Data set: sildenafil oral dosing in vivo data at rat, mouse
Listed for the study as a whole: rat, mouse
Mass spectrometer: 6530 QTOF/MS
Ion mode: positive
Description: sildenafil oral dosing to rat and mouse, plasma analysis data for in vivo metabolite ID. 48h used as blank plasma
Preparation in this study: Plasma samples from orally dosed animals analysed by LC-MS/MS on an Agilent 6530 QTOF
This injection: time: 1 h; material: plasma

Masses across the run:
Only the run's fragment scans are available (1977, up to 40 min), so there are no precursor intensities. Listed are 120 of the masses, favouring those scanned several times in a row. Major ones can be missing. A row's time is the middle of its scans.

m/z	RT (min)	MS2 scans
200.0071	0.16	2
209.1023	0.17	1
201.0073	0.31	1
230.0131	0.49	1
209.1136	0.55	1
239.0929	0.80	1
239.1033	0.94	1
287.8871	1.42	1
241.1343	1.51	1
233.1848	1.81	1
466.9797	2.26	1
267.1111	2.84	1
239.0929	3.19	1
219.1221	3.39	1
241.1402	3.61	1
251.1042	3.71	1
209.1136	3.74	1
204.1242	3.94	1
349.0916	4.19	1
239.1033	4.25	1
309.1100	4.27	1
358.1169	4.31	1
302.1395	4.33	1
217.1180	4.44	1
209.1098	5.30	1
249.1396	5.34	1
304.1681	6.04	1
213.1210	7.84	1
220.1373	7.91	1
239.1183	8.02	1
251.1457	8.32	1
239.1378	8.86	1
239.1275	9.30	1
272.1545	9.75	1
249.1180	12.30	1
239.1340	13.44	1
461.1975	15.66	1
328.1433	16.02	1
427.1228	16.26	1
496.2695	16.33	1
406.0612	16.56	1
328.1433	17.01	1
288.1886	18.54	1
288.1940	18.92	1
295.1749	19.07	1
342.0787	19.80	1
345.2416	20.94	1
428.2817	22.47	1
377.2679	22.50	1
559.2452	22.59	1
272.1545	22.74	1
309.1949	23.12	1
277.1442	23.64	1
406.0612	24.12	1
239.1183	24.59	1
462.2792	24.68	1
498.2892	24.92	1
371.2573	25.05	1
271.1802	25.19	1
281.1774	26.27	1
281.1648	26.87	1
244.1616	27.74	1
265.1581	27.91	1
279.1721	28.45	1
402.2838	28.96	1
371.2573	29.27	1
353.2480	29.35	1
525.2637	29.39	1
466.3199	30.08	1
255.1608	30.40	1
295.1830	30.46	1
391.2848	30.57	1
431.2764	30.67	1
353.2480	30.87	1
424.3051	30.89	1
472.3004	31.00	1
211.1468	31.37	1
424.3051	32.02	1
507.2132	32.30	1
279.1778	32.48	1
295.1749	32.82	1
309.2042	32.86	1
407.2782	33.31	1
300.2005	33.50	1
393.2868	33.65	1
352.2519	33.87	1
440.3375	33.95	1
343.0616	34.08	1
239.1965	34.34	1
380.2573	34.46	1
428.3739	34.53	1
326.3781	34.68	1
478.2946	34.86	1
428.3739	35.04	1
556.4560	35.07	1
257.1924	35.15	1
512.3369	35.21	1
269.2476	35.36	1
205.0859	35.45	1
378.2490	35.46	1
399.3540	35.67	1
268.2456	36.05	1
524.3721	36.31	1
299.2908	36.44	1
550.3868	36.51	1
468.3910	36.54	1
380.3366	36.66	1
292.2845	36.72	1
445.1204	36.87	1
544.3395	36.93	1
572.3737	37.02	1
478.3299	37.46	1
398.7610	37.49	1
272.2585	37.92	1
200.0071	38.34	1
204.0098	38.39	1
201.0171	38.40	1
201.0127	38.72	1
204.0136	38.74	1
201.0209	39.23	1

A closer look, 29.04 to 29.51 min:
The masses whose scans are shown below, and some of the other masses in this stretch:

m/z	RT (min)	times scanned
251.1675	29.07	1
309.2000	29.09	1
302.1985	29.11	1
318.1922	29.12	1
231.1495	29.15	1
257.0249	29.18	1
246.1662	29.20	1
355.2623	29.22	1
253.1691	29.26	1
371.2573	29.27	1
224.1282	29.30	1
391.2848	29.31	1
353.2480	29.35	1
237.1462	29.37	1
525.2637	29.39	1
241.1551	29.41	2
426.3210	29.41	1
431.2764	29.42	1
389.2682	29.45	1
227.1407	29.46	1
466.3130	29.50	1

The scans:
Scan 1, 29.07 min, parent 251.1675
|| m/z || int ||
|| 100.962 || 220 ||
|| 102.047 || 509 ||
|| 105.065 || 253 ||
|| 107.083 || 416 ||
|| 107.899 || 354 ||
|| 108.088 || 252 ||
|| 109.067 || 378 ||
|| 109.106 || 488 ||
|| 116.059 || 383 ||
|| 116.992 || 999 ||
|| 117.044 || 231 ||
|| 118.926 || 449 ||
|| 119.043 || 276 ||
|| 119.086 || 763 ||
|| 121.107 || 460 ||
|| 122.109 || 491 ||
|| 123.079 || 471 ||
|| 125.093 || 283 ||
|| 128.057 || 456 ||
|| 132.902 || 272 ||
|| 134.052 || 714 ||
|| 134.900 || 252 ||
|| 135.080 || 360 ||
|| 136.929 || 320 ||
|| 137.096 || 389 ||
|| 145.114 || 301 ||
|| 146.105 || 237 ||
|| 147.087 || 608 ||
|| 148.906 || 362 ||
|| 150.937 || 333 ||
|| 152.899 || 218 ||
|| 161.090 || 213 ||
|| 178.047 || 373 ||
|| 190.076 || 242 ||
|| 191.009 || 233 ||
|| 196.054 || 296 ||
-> Formula: undetermined. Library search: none.

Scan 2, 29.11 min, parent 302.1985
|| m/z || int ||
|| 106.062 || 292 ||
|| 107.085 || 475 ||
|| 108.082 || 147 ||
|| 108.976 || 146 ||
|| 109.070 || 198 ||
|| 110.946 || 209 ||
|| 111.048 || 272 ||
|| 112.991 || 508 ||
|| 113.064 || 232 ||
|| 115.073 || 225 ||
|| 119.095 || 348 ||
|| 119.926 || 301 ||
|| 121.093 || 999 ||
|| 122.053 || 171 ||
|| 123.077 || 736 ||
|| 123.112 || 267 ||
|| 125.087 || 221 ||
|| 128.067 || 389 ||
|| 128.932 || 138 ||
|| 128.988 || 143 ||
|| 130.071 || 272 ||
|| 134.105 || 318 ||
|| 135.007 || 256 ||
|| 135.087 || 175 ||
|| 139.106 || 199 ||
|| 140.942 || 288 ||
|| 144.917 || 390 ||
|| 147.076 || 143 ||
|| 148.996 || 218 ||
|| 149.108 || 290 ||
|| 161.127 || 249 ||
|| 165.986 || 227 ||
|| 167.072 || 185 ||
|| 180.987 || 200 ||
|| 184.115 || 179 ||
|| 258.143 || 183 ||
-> Small ions: 108.082 C7H10N+, 107.085 C8H11+. Formula: undetermined. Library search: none.

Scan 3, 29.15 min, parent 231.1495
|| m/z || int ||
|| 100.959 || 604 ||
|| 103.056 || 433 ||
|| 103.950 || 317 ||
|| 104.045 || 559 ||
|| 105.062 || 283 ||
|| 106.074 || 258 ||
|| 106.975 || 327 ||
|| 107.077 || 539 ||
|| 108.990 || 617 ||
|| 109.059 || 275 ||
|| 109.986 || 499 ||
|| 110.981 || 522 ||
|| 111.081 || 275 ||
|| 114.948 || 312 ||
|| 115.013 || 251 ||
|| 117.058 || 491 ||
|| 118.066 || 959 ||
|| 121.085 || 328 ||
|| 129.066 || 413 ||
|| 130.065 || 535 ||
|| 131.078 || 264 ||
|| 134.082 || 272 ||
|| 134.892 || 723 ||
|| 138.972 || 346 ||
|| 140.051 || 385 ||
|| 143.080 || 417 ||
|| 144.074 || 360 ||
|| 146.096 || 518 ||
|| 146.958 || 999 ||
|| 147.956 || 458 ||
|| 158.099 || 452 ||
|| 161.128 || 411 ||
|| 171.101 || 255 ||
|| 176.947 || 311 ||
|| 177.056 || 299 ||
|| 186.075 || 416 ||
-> Tentative composition C14H19N2O+. Some main peaks are unassigned, so the spectrum may be mixed.

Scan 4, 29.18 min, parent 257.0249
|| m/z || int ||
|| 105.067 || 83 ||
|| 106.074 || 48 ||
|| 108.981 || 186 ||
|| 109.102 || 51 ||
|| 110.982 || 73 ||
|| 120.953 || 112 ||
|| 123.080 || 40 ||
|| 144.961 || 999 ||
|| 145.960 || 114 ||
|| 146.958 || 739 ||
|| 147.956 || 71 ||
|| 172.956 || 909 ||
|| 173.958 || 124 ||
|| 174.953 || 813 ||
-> Likely inorganic or metal-containing ion.

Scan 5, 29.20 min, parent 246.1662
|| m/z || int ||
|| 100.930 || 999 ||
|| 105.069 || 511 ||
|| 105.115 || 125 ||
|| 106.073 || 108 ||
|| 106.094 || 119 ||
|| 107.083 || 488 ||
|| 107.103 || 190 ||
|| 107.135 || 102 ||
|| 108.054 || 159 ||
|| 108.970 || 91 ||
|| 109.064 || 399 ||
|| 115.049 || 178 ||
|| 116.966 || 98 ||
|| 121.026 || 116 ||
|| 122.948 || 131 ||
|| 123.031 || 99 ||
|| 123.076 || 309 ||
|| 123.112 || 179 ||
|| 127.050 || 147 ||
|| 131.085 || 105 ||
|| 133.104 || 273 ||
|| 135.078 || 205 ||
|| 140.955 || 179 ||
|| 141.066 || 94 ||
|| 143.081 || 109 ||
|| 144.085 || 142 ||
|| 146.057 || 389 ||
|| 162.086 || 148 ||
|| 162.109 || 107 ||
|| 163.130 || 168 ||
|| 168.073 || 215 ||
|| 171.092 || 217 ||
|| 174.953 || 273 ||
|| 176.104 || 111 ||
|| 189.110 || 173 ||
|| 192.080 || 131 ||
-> Formula: undetermined. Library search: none.

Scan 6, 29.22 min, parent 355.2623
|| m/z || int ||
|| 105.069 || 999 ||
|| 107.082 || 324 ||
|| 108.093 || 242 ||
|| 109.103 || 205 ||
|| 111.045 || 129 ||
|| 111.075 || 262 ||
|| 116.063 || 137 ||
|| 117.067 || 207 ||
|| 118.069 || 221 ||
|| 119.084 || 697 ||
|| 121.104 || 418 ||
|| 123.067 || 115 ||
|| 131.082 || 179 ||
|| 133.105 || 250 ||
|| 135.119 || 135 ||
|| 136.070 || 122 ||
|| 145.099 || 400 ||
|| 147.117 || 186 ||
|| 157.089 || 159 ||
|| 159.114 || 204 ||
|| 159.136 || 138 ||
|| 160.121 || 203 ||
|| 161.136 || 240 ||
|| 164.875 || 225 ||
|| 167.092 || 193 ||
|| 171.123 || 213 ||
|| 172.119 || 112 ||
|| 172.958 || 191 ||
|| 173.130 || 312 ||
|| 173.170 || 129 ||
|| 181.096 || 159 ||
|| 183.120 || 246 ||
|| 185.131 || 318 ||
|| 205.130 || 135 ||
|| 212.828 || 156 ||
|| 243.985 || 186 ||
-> Tentative composition C24H35O2+. Some main peaks are unassigned, so the spectrum may be mixed.

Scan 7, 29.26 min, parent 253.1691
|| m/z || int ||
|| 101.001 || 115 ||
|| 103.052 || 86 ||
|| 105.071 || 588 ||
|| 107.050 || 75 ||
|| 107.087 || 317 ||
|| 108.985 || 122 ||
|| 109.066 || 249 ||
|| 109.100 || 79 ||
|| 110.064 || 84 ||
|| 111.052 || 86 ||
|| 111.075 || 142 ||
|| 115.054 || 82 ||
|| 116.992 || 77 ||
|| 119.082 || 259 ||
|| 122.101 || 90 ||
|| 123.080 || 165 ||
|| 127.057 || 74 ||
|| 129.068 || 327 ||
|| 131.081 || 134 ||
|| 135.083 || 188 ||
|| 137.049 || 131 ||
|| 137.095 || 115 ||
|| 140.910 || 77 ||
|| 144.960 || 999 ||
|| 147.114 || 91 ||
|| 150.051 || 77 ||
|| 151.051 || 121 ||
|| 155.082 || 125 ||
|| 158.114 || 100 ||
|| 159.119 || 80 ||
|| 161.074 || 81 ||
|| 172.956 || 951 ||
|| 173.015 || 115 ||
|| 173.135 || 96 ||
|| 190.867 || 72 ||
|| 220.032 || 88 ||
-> Small ions: 115.054 C9H7+, 105.071 C8H9+. Formula: undetermined. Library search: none.

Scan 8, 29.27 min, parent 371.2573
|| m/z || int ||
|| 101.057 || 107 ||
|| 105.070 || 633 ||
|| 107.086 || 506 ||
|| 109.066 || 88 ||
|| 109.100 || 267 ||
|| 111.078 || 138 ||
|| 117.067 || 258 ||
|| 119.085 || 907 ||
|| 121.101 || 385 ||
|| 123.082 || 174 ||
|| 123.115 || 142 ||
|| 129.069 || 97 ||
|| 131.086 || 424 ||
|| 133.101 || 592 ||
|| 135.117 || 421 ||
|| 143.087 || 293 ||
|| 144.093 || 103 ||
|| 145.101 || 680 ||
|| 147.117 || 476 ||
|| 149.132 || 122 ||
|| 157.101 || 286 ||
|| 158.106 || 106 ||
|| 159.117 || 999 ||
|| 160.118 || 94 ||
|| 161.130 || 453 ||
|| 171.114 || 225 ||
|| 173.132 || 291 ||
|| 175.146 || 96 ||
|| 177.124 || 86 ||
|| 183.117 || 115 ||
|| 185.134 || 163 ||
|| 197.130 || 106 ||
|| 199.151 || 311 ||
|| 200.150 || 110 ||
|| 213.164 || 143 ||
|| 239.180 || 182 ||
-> Tentative composition C24H35O3+.
Peak formulas, by exact mass: 239.180: C18H23+ | 213.164: C16H21+ | 185.134: C14H17+ | 183.117: C14H15+ | 159.117: C12H15+ | 157.101: C12H13+ | 149.132: C11H17+ | 147.117: C11H15+ | 145.101: C11H13+ | 144.093: C11H12+• | 143.087: C11H11+ | 135.117: C10H15+ | 133.101: C10H13+ | 131.086: C10H11+ | 129.069: C10H9+ | 121.101: C9H13+ | 119.085: C9H11+ | 109.066: C7H9O+ | 107.086: C8H11+ | 105.070: C8H9+

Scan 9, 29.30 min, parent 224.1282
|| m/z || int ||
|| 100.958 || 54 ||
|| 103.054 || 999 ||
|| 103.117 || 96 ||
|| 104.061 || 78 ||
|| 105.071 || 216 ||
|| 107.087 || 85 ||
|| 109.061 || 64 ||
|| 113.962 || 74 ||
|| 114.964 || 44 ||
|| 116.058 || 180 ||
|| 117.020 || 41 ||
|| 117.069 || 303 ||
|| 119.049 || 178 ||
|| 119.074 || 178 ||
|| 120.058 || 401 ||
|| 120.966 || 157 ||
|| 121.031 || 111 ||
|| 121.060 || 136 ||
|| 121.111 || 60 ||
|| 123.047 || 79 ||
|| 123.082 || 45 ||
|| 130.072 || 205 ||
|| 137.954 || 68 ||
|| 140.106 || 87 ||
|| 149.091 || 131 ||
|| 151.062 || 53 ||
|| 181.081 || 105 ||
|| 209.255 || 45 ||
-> Ion formula C12H18NO3+; adduct and structure open.
Peak formulas, by exact mass: 120.058: C8H8O+• | 119.049: C8H7O+ | 107.087: C8H11+ | 105.071: C8H9+ | 103.054: C8H7+

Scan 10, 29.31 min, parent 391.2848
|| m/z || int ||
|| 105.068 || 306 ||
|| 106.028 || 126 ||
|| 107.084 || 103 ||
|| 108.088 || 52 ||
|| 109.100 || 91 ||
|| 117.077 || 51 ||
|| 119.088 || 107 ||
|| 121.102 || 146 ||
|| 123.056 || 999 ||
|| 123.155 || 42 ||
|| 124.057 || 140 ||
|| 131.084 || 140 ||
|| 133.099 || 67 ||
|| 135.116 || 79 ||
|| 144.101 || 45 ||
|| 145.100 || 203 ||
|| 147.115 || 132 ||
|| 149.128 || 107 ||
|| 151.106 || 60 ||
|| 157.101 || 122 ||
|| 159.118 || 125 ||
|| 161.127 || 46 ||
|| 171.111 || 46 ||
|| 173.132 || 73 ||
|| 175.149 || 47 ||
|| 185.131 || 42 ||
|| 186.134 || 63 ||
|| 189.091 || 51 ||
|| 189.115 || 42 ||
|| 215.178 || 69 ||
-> Tentative composition C24H39O4+. This scan alone may not settle the call. Some main peaks are unassigned, so the spectrum may be mixed.

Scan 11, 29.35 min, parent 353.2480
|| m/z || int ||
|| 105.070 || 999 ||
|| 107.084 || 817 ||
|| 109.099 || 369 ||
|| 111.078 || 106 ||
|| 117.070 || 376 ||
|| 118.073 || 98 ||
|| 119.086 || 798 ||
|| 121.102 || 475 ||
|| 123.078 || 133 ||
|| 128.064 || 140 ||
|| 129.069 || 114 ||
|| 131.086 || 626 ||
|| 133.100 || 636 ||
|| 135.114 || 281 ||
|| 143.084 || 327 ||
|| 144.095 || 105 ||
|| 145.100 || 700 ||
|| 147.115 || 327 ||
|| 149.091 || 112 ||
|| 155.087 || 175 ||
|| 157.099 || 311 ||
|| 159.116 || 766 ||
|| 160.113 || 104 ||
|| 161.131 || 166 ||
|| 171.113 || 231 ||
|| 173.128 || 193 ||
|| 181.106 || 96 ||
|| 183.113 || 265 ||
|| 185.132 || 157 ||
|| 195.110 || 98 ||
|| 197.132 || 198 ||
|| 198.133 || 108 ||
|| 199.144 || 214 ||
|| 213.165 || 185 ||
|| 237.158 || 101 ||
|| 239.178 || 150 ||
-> Ion formula C24H33O2+; adduct and structure open.

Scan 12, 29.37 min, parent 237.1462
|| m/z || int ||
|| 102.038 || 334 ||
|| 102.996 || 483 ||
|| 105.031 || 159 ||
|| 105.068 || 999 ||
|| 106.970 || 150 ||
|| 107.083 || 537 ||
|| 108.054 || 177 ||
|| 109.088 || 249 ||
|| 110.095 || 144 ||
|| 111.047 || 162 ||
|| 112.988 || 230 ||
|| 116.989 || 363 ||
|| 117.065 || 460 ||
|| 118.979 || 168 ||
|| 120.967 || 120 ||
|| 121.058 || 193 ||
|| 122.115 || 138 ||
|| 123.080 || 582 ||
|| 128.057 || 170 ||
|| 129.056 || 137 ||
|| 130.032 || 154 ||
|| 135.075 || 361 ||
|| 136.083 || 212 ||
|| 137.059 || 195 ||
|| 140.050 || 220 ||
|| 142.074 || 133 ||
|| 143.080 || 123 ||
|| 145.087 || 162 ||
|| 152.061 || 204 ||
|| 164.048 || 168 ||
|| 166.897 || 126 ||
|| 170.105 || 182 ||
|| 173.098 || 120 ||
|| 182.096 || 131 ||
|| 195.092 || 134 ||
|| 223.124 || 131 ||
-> Tentative composition C12H22NaO3+. Some main peaks are unassigned, so the spectrum may be mixed.

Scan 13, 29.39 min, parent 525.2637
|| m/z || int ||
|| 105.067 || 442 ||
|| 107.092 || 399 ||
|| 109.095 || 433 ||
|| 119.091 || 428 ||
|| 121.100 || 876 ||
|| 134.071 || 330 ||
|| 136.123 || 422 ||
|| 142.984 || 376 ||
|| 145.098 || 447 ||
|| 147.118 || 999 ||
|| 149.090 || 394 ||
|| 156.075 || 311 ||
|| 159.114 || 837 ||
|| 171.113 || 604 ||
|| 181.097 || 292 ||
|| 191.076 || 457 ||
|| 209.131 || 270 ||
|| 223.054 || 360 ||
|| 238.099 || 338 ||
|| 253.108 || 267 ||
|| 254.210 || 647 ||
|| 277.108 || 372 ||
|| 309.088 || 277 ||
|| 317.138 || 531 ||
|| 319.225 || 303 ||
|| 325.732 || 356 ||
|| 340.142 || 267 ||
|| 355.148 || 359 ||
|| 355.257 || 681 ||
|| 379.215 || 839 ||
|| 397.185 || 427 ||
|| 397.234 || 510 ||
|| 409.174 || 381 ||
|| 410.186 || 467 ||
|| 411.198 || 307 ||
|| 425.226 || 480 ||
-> Small ions: 147.118 C11H15+, 134.071 C7H8N3+. Formula: undetermined. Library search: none.

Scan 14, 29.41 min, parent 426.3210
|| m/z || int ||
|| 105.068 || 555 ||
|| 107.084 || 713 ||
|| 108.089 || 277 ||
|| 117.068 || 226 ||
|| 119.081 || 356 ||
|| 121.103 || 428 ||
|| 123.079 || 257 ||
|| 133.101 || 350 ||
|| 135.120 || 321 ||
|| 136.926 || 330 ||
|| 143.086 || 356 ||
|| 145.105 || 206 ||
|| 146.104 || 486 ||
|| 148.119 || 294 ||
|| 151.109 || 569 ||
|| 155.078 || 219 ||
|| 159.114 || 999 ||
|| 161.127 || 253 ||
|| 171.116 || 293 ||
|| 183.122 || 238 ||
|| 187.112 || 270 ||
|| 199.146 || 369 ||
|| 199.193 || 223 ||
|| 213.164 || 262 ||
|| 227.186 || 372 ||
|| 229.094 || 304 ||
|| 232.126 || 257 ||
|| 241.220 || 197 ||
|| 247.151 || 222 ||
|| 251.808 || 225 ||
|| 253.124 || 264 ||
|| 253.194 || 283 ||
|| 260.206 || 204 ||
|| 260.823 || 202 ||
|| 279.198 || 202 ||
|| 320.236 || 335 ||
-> Tentative composition C24H44NO5+. Some main peaks are unassigned, so the spectrum may be mixed.

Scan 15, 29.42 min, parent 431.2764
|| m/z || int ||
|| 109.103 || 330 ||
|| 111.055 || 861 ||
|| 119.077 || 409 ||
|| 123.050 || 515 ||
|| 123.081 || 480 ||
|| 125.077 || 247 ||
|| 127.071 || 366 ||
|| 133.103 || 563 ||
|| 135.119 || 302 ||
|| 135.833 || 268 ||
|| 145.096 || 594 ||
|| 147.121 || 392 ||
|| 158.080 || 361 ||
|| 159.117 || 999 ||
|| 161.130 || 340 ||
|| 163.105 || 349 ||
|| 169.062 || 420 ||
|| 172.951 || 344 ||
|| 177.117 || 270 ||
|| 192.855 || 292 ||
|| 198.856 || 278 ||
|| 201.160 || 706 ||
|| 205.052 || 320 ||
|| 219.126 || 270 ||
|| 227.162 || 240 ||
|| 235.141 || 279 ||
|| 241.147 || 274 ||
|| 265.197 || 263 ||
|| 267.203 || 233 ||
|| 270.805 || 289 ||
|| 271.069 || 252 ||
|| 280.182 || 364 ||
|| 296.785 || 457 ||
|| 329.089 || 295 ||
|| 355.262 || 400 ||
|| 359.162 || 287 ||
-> Tentative composition C24H40NaO5+. Some main peaks are unassigned, so the spectrum may be mixed.

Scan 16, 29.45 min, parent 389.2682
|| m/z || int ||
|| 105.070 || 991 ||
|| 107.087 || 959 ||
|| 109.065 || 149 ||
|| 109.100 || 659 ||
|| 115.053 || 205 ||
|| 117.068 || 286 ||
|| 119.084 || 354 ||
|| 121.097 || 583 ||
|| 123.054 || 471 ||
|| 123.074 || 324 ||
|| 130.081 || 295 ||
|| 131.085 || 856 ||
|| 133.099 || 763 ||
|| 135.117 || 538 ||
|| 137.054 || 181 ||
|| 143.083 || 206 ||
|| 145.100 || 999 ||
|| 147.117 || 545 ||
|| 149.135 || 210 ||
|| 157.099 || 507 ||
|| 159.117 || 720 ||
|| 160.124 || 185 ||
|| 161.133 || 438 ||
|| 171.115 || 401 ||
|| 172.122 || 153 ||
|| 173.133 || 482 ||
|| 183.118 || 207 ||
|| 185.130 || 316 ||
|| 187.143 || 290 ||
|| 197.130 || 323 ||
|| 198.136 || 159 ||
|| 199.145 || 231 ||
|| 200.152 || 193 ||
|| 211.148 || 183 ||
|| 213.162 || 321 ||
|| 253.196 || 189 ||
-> Tentative composition C24H37O4+. Some main peaks are unassigned, so the spectrum may be mixed.

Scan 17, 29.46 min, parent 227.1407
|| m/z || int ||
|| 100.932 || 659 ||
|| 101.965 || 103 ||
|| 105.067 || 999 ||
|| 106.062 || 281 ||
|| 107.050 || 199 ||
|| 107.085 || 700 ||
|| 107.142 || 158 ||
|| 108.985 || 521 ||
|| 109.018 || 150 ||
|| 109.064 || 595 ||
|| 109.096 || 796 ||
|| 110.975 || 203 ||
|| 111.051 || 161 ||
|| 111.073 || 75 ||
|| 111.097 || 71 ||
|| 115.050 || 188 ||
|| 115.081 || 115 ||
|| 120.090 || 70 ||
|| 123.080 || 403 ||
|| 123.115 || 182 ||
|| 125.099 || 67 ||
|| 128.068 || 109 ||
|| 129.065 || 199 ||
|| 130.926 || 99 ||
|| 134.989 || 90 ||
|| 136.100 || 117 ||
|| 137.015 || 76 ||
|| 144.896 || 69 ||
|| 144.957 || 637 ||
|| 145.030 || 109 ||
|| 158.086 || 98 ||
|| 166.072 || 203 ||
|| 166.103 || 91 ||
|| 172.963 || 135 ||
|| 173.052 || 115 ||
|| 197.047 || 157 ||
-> Small ions: 115.050 C4H7N2O2+, 107.050 C7H7O+. Formula: undetermined. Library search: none.

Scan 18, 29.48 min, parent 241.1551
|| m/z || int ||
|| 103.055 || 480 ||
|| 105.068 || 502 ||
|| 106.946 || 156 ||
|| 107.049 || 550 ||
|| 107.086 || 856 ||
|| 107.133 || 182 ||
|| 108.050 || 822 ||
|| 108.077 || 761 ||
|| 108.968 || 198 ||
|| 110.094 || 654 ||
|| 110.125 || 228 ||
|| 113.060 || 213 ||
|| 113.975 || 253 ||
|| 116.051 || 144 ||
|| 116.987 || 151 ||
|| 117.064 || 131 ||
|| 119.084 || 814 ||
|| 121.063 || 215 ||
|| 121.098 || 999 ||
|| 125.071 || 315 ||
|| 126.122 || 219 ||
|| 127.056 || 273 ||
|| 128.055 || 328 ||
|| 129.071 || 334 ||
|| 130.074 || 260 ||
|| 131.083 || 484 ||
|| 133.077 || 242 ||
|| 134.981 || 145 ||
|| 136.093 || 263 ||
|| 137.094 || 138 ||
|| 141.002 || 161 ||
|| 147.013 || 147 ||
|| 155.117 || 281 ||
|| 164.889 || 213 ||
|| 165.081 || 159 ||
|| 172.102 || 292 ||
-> Tentative composition C12H21N2O3+. Some main peaks are unassigned, so the spectrum may be mixed.

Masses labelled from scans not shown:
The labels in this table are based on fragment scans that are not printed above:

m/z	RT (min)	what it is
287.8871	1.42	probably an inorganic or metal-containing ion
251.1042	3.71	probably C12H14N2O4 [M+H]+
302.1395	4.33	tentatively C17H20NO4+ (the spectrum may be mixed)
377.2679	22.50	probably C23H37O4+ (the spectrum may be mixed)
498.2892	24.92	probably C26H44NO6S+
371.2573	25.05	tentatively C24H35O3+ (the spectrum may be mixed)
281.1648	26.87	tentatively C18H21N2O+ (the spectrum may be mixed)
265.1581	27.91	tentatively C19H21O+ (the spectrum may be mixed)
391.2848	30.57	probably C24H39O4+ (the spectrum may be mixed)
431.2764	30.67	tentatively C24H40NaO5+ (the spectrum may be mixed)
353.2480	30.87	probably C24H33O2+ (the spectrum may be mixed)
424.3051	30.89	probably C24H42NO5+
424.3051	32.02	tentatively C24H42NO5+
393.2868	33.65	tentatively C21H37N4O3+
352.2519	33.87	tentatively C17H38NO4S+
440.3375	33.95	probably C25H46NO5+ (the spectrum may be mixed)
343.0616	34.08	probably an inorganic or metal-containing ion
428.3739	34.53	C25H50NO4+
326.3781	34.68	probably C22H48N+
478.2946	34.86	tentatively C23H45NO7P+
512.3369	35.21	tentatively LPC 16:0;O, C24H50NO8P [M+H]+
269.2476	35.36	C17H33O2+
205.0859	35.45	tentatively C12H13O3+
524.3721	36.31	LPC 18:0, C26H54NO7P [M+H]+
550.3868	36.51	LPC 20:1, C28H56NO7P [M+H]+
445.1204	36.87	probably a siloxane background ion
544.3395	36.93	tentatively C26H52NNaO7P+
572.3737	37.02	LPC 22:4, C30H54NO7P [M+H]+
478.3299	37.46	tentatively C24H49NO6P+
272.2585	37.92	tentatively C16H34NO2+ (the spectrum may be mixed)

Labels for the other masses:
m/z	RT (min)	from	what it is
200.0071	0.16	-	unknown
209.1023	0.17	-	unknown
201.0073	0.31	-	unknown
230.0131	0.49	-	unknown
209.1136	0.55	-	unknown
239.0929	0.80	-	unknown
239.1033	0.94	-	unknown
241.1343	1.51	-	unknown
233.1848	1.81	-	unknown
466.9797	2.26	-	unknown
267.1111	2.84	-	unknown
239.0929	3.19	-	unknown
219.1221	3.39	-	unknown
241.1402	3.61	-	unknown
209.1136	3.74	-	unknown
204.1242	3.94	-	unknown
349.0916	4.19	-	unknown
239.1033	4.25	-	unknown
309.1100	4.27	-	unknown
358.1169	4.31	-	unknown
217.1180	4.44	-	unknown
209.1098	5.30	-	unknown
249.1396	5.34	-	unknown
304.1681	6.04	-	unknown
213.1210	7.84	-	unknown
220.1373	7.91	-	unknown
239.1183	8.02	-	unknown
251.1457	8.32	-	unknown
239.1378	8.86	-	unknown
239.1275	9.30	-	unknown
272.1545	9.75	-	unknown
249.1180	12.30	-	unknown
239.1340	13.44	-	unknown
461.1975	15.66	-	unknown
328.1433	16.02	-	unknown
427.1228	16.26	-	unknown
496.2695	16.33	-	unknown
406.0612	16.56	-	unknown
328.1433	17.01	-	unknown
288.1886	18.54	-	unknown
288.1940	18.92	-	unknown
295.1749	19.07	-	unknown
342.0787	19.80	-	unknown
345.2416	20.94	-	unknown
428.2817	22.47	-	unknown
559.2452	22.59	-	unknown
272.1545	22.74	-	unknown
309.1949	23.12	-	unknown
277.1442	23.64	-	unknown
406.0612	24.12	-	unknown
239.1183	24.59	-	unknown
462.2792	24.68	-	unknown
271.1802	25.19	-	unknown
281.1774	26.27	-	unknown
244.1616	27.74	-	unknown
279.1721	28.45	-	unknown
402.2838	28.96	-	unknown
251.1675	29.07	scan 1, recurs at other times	unknown (perhaps background, or a peak's tail)
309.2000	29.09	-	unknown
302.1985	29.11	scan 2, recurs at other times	unknown (perhaps background, or a peak's tail)
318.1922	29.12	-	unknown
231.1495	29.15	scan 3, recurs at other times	tentatively C14H19N2O+ (the spectrum may be mixed) (perhaps background, or a peak's tail)
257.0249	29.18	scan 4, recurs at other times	probably an inorganic or metal-containing ion (perhaps background, or a peak's tail)
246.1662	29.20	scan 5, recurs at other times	unknown (perhaps background, or a peak's tail)
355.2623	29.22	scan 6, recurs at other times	tentatively C24H35O2+ (the spectrum may be mixed) (perhaps background, or a peak's tail)
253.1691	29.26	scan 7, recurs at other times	unknown (perhaps background, or a peak's tail)
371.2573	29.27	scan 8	tentatively C24H35O3+
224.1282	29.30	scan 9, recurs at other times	C12H18NO3+ (perhaps background, or a peak's tail)
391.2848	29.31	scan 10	tentatively C24H39O4+ (the spectrum may be mixed)
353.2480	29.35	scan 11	probably C24H33O2+
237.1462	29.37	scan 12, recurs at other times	tentatively C12H22NaO3+ (the spectrum may be mixed) (perhaps background, or a peak's tail)
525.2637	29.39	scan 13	unknown
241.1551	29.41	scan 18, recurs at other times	tentatively C12H21N2O3+ (the spectrum may be mixed) (perhaps background, or a peak's tail)
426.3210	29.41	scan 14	tentatively C24H44NO5+ (the spectrum may be mixed)
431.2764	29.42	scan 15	tentatively C24H40NaO5+ (the spectrum may be mixed)
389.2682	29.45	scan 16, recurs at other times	tentatively C24H37O4+ (the spectrum may be mixed) (perhaps background, or a peak's tail)
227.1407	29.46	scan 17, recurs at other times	unknown (perhaps background, or a peak's tail)
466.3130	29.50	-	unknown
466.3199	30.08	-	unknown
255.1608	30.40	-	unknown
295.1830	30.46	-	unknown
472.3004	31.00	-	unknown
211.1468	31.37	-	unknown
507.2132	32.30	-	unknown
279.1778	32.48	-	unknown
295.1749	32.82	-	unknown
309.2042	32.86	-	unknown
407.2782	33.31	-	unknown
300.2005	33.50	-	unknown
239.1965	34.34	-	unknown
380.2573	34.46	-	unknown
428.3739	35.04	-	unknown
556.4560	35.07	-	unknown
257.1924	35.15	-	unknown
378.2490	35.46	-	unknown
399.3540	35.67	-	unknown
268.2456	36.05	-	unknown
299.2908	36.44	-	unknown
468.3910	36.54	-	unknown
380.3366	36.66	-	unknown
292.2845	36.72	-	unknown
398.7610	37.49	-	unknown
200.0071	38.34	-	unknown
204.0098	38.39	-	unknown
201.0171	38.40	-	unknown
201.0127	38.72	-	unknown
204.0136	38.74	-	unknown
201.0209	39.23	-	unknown